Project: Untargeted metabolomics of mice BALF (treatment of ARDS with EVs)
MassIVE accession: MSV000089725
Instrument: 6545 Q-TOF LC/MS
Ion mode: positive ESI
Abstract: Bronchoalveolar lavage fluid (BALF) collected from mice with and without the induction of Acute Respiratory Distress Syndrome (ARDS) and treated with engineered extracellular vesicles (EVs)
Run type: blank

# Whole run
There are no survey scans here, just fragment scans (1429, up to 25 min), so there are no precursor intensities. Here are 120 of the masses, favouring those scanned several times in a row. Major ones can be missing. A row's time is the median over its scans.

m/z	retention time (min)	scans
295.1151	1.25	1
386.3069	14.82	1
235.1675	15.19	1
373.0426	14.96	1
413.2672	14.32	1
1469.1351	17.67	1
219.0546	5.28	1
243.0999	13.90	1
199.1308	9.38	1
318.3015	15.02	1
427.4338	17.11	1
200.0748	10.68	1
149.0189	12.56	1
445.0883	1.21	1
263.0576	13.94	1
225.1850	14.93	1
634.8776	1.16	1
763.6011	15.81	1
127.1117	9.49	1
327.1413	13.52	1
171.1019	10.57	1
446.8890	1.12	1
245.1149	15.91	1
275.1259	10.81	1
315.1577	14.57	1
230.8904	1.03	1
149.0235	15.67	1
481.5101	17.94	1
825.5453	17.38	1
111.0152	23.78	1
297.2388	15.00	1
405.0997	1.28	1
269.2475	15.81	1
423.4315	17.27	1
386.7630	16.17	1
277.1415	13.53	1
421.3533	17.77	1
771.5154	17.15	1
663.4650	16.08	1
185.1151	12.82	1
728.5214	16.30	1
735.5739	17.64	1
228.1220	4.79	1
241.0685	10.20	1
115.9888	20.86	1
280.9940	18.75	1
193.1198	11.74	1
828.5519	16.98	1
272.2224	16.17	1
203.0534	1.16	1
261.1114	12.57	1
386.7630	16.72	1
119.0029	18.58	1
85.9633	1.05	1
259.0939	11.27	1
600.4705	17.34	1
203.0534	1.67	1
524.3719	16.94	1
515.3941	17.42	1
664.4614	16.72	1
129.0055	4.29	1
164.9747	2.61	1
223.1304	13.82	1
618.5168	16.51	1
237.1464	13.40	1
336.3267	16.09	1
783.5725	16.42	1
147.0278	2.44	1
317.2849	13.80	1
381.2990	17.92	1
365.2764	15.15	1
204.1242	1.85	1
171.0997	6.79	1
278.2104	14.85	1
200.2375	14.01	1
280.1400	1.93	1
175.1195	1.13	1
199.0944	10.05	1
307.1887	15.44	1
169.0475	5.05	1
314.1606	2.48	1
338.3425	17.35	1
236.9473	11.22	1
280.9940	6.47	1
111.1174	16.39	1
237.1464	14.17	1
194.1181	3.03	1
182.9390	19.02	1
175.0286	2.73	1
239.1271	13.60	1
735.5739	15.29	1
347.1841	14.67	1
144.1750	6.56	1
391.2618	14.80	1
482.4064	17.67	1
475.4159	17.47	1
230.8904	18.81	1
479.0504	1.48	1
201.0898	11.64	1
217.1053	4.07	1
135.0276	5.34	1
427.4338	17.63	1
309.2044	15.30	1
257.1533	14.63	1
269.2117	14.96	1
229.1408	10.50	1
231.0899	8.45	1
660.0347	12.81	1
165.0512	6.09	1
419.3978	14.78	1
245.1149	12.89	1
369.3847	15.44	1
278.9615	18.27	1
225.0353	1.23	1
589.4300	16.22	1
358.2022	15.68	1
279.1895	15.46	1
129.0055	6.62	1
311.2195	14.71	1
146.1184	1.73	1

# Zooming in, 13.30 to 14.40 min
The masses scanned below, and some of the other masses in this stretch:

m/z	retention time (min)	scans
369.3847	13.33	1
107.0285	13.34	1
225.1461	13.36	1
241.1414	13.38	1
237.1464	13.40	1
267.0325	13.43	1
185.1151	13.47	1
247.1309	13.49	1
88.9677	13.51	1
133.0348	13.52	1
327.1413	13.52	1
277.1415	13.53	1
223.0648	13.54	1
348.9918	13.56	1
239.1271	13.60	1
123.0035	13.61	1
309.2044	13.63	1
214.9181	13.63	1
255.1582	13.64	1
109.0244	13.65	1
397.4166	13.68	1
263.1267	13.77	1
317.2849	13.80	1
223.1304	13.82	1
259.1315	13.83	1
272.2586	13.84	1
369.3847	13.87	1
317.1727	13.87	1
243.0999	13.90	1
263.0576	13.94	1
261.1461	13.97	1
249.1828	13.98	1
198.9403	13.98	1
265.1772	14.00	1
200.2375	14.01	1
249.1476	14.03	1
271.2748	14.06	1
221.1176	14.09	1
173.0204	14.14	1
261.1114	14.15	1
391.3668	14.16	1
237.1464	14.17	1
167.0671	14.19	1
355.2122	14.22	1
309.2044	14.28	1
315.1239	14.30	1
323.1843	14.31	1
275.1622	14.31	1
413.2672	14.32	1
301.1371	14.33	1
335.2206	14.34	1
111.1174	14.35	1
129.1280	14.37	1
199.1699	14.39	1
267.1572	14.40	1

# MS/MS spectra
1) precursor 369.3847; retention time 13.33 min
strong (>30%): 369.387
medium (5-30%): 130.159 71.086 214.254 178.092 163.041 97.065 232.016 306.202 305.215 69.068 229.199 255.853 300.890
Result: Best ion formula, uncertain: C23H49N2O+.

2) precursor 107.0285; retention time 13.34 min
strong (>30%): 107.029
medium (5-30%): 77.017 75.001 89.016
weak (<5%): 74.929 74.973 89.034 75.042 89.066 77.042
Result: Losses from the precursor: CH2O to 77.017, CH4O to 75.001. Formula: undetermined. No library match.

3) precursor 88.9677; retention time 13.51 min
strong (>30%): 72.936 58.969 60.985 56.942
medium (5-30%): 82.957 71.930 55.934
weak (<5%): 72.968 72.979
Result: Reads as inorganic or metal-containing ion.

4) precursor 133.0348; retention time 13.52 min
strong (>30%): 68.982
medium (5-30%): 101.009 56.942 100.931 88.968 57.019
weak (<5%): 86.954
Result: Probably not a sample metabolite as such: magnesium adduct ion, MgC3H9O4+.

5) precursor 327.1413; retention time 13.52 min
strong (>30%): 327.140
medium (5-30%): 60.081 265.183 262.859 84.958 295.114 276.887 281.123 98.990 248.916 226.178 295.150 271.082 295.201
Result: Best ion formula, uncertain: C14H24NaO7+. Another ion of the same compound would help confirm this.

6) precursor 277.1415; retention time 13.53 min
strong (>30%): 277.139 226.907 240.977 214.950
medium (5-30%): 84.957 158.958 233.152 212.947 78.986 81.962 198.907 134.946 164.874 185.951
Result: Losses from the precursor: CO2 to 233.152. Formula: undetermined. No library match.

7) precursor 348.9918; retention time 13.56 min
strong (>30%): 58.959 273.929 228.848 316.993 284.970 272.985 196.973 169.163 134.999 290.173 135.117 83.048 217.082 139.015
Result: Formula: undetermined. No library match.

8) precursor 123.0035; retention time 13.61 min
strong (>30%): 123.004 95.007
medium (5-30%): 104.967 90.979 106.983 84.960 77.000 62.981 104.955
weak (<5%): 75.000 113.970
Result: Reads as inorganic or metal-containing ion. This scan alone may not settle the call.

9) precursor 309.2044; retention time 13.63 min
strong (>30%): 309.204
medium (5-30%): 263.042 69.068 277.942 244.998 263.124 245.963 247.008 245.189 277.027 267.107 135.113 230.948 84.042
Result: Losses from the precursor: CH2O2 + H2O to 245.189. Formula: undetermined. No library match.

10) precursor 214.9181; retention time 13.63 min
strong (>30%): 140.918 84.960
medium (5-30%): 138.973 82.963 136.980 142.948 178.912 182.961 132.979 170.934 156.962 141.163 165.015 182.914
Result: Reads as inorganic or metal-containing ion.

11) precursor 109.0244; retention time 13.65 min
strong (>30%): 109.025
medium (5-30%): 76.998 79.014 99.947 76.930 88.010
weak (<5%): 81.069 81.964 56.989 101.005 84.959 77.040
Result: Losses from the precursor: CH2O to 79.014, CH4O to 76.998. Formula: undetermined. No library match.

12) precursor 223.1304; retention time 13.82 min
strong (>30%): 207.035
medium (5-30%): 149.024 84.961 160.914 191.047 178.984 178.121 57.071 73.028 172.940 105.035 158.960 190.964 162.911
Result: Formula: undetermined. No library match.

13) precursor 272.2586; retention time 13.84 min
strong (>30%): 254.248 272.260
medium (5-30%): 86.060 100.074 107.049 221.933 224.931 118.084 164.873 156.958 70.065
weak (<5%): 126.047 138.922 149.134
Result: Ion C16H34NO2+, likely [M+H]+ of C16H33NO2; structure open. This scan alone may not settle the call.
Fragment ions: 272.260 precursor; 254.248 C16H32NO+ (H2O lost); 149.134 C11H17+; 86.060 C4H8NO+; 70.065 C4H8N+

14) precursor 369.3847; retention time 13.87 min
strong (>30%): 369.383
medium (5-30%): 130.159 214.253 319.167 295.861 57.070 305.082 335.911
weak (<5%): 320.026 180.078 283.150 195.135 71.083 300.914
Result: Best ion formula, uncertain: C23H49N2O+.

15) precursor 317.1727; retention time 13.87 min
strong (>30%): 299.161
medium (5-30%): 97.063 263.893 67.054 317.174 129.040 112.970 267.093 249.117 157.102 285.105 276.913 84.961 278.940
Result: Best ion formula, uncertain: C17H26NaO4+. Another ion of the same compound would help confirm this.

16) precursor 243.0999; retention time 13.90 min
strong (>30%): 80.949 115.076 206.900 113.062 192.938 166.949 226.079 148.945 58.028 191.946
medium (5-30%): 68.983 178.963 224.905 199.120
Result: Ion formula C13H16NaO3+; adduct and structure open. Another ion of the same compound would help confirm this. Some main peaks are unassigned, so the spectrum may be mixed.

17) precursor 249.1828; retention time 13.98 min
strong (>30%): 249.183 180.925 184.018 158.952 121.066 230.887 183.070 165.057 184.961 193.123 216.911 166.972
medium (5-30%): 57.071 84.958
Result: Best ion formula, uncertain: C14H26NaO2+. Another ion of the same compound would help confirm this. Some main peaks are unassigned, so the spectrum may be mixed.

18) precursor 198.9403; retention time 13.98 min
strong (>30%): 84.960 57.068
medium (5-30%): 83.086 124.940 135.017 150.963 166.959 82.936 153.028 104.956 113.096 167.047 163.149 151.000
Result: Losses from the precursor: C2H2O3 to 124.940. Formula: undetermined. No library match.

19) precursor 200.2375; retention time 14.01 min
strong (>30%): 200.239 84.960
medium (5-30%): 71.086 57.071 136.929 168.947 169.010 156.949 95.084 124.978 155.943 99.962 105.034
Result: Best ion formula, uncertain: C13H30N+.

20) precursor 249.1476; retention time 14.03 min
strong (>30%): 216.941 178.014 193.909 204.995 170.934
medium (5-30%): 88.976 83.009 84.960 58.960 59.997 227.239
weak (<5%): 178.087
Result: Best ion formula, uncertain: C13H22NaO3+. This scan alone may not settle the call. Some main peaks are unassigned, so the spectrum may be mixed.

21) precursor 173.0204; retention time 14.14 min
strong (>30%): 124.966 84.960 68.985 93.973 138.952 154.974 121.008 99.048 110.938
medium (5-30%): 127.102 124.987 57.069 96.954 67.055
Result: Formula: undetermined. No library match.

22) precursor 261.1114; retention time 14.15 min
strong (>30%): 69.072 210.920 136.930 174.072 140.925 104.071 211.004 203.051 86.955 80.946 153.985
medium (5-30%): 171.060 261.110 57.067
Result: Formula: undetermined. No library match.

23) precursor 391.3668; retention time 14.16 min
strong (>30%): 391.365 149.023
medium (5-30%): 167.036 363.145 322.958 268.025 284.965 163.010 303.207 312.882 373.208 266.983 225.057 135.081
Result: Ion formula C23H48N2NaO+; adduct and structure open. Another ion of the same compound would help confirm this.

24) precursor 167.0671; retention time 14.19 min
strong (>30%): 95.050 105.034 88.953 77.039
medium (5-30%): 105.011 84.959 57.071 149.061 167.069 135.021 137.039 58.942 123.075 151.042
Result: Best ion formula, uncertain: C7H12NaO3+.

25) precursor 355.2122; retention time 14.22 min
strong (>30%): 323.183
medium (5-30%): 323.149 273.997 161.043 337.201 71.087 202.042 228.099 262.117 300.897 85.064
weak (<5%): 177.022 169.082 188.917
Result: Best ion formula, uncertain: C17H32NaO6+. This scan alone may not settle the call.
Fragment ions: 337.201 C17H30NaO5+ (H2O lost); 323.183 C16H28NaO5+ (CH4O lost); 161.043 C4H10NaO5+; 85.064 C5H9O+; 71.087 C5H11+

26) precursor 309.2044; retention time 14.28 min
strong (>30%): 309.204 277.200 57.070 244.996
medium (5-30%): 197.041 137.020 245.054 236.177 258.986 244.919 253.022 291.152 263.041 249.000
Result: Formula: undetermined. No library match.

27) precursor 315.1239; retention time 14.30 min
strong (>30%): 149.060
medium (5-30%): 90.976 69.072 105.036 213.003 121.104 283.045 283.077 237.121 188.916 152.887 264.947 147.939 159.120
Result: Tentatively Diethylene glycol dibenzoate, O=C(OCCOCCOC(=O)c1ccccc1)c1ccccc1 or a related isomer (C18H18O5, [M+H]+).
Possible structures for C18H18O5 [M+H]+ (probability): 43% Diethylene glycol dibenzoate, O=C(OCCOCCOC(=O)c1ccccc1)c1ccccc1; 57% something else
Fragment ions: 149.060 C9H9O2+

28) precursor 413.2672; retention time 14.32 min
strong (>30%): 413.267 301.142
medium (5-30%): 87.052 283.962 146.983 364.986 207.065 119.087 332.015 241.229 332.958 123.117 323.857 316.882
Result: Best ion formula, uncertain: C24H38NaO4+.

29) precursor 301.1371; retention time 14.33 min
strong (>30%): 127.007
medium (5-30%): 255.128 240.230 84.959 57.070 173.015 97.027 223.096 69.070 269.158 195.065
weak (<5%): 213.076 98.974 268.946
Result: Formula: undetermined. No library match.

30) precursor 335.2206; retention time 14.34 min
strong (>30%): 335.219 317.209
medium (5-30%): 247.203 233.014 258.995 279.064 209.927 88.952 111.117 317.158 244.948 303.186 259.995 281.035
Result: Losses from the precursor: H2O to 317.209. Formula: undetermined. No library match.

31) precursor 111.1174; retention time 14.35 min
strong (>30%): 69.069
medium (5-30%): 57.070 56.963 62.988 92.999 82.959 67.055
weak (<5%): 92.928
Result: Ion C8H15+, likely [M+H-H2O]+ of C8H16O; structure open. This scan alone may not settle the call.
Possible structures for C8H16O [M+H-H2O]+ (probability): 20% Octanal, CCCCCCCC=O; 10% 1-Octen-3-ol, C=CC(O)CCCCC; 5% 2-Octanone, CCCCCCC(C)=O; 65% something else
Fragment ions: 69.069 C5H9+ (C3H6 lost); 67.055 C5H7+ (C3H8 lost); 57.070 C4H9+ (C4H6 lost)

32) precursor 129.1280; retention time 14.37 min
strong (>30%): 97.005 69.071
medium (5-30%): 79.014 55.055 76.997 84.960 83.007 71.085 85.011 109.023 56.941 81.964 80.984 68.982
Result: Ion C8H17O+, likely [M+H]+ of C8H16O; structure open. Some main peaks are unassigned, so the spectrum may be mixed.

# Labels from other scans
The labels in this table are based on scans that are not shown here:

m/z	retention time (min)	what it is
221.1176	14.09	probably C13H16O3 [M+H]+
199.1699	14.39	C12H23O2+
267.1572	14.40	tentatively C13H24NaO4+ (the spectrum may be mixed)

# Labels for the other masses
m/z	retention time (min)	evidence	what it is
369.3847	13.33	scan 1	tentatively C23H49N2O+
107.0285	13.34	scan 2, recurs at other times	unlabelled (perhaps background, or a peak's tail)
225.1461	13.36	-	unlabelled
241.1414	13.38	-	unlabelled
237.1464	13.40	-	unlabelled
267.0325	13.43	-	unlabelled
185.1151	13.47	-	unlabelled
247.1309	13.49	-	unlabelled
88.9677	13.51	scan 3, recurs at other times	probably an inorganic or metal-containing ion (perhaps background, or a peak's tail)
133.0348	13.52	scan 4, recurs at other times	probably a magnesium adduct ion (perhaps background, or a peak's tail)
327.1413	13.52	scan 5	tentatively C14H24NaO7+
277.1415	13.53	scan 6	unlabelled
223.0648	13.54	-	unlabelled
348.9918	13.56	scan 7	unlabelled
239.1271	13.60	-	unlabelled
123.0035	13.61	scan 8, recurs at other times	probably an inorganic or metal-containing ion (perhaps background, or a peak's tail)
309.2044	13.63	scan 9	unlabelled
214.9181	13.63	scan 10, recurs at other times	probably an inorganic or metal-containing ion (perhaps background, or a peak's tail)
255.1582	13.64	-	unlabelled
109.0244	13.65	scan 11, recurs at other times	unlabelled (perhaps background, or a peak's tail)
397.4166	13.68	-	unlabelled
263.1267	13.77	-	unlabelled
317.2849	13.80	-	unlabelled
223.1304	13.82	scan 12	unlabelled
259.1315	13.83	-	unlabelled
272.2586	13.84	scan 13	probably C16H33NO2 [M+H]+
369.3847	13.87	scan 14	tentatively C23H49N2O+
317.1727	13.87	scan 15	tentatively C17H26NaO4+
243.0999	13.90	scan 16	probably C13H16NaO3+ (the spectrum may be mixed)
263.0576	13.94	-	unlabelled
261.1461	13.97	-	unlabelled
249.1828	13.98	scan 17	tentatively C14H26NaO2+ (the spectrum may be mixed)
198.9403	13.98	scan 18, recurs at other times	unlabelled (perhaps background, or a peak's tail)
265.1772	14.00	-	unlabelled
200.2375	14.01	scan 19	tentatively C13H30N+
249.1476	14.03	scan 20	tentatively C13H22NaO3+ (the spectrum may be mixed)
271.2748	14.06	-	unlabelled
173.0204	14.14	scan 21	unlabelled
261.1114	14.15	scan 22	unlabelled
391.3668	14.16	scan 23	probably C23H48N2NaO+
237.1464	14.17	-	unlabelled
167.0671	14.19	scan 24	tentatively C7H12NaO3+
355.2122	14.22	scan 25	tentatively C17H32NaO6+
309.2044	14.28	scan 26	unlabelled
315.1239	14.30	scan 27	tentatively Diethylene glycol dibenzoate or an isomer, C18H18O5 [M+H]+, usually a lab contaminant
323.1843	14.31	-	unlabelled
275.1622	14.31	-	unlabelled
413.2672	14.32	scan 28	tentatively C24H38NaO4+
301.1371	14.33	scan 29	unlabelled
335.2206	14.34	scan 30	unlabelled
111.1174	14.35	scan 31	probably C8H16O [M+H-H2O]+
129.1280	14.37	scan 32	probably C8H16O [M+H]+ (the spectrum may be mixed)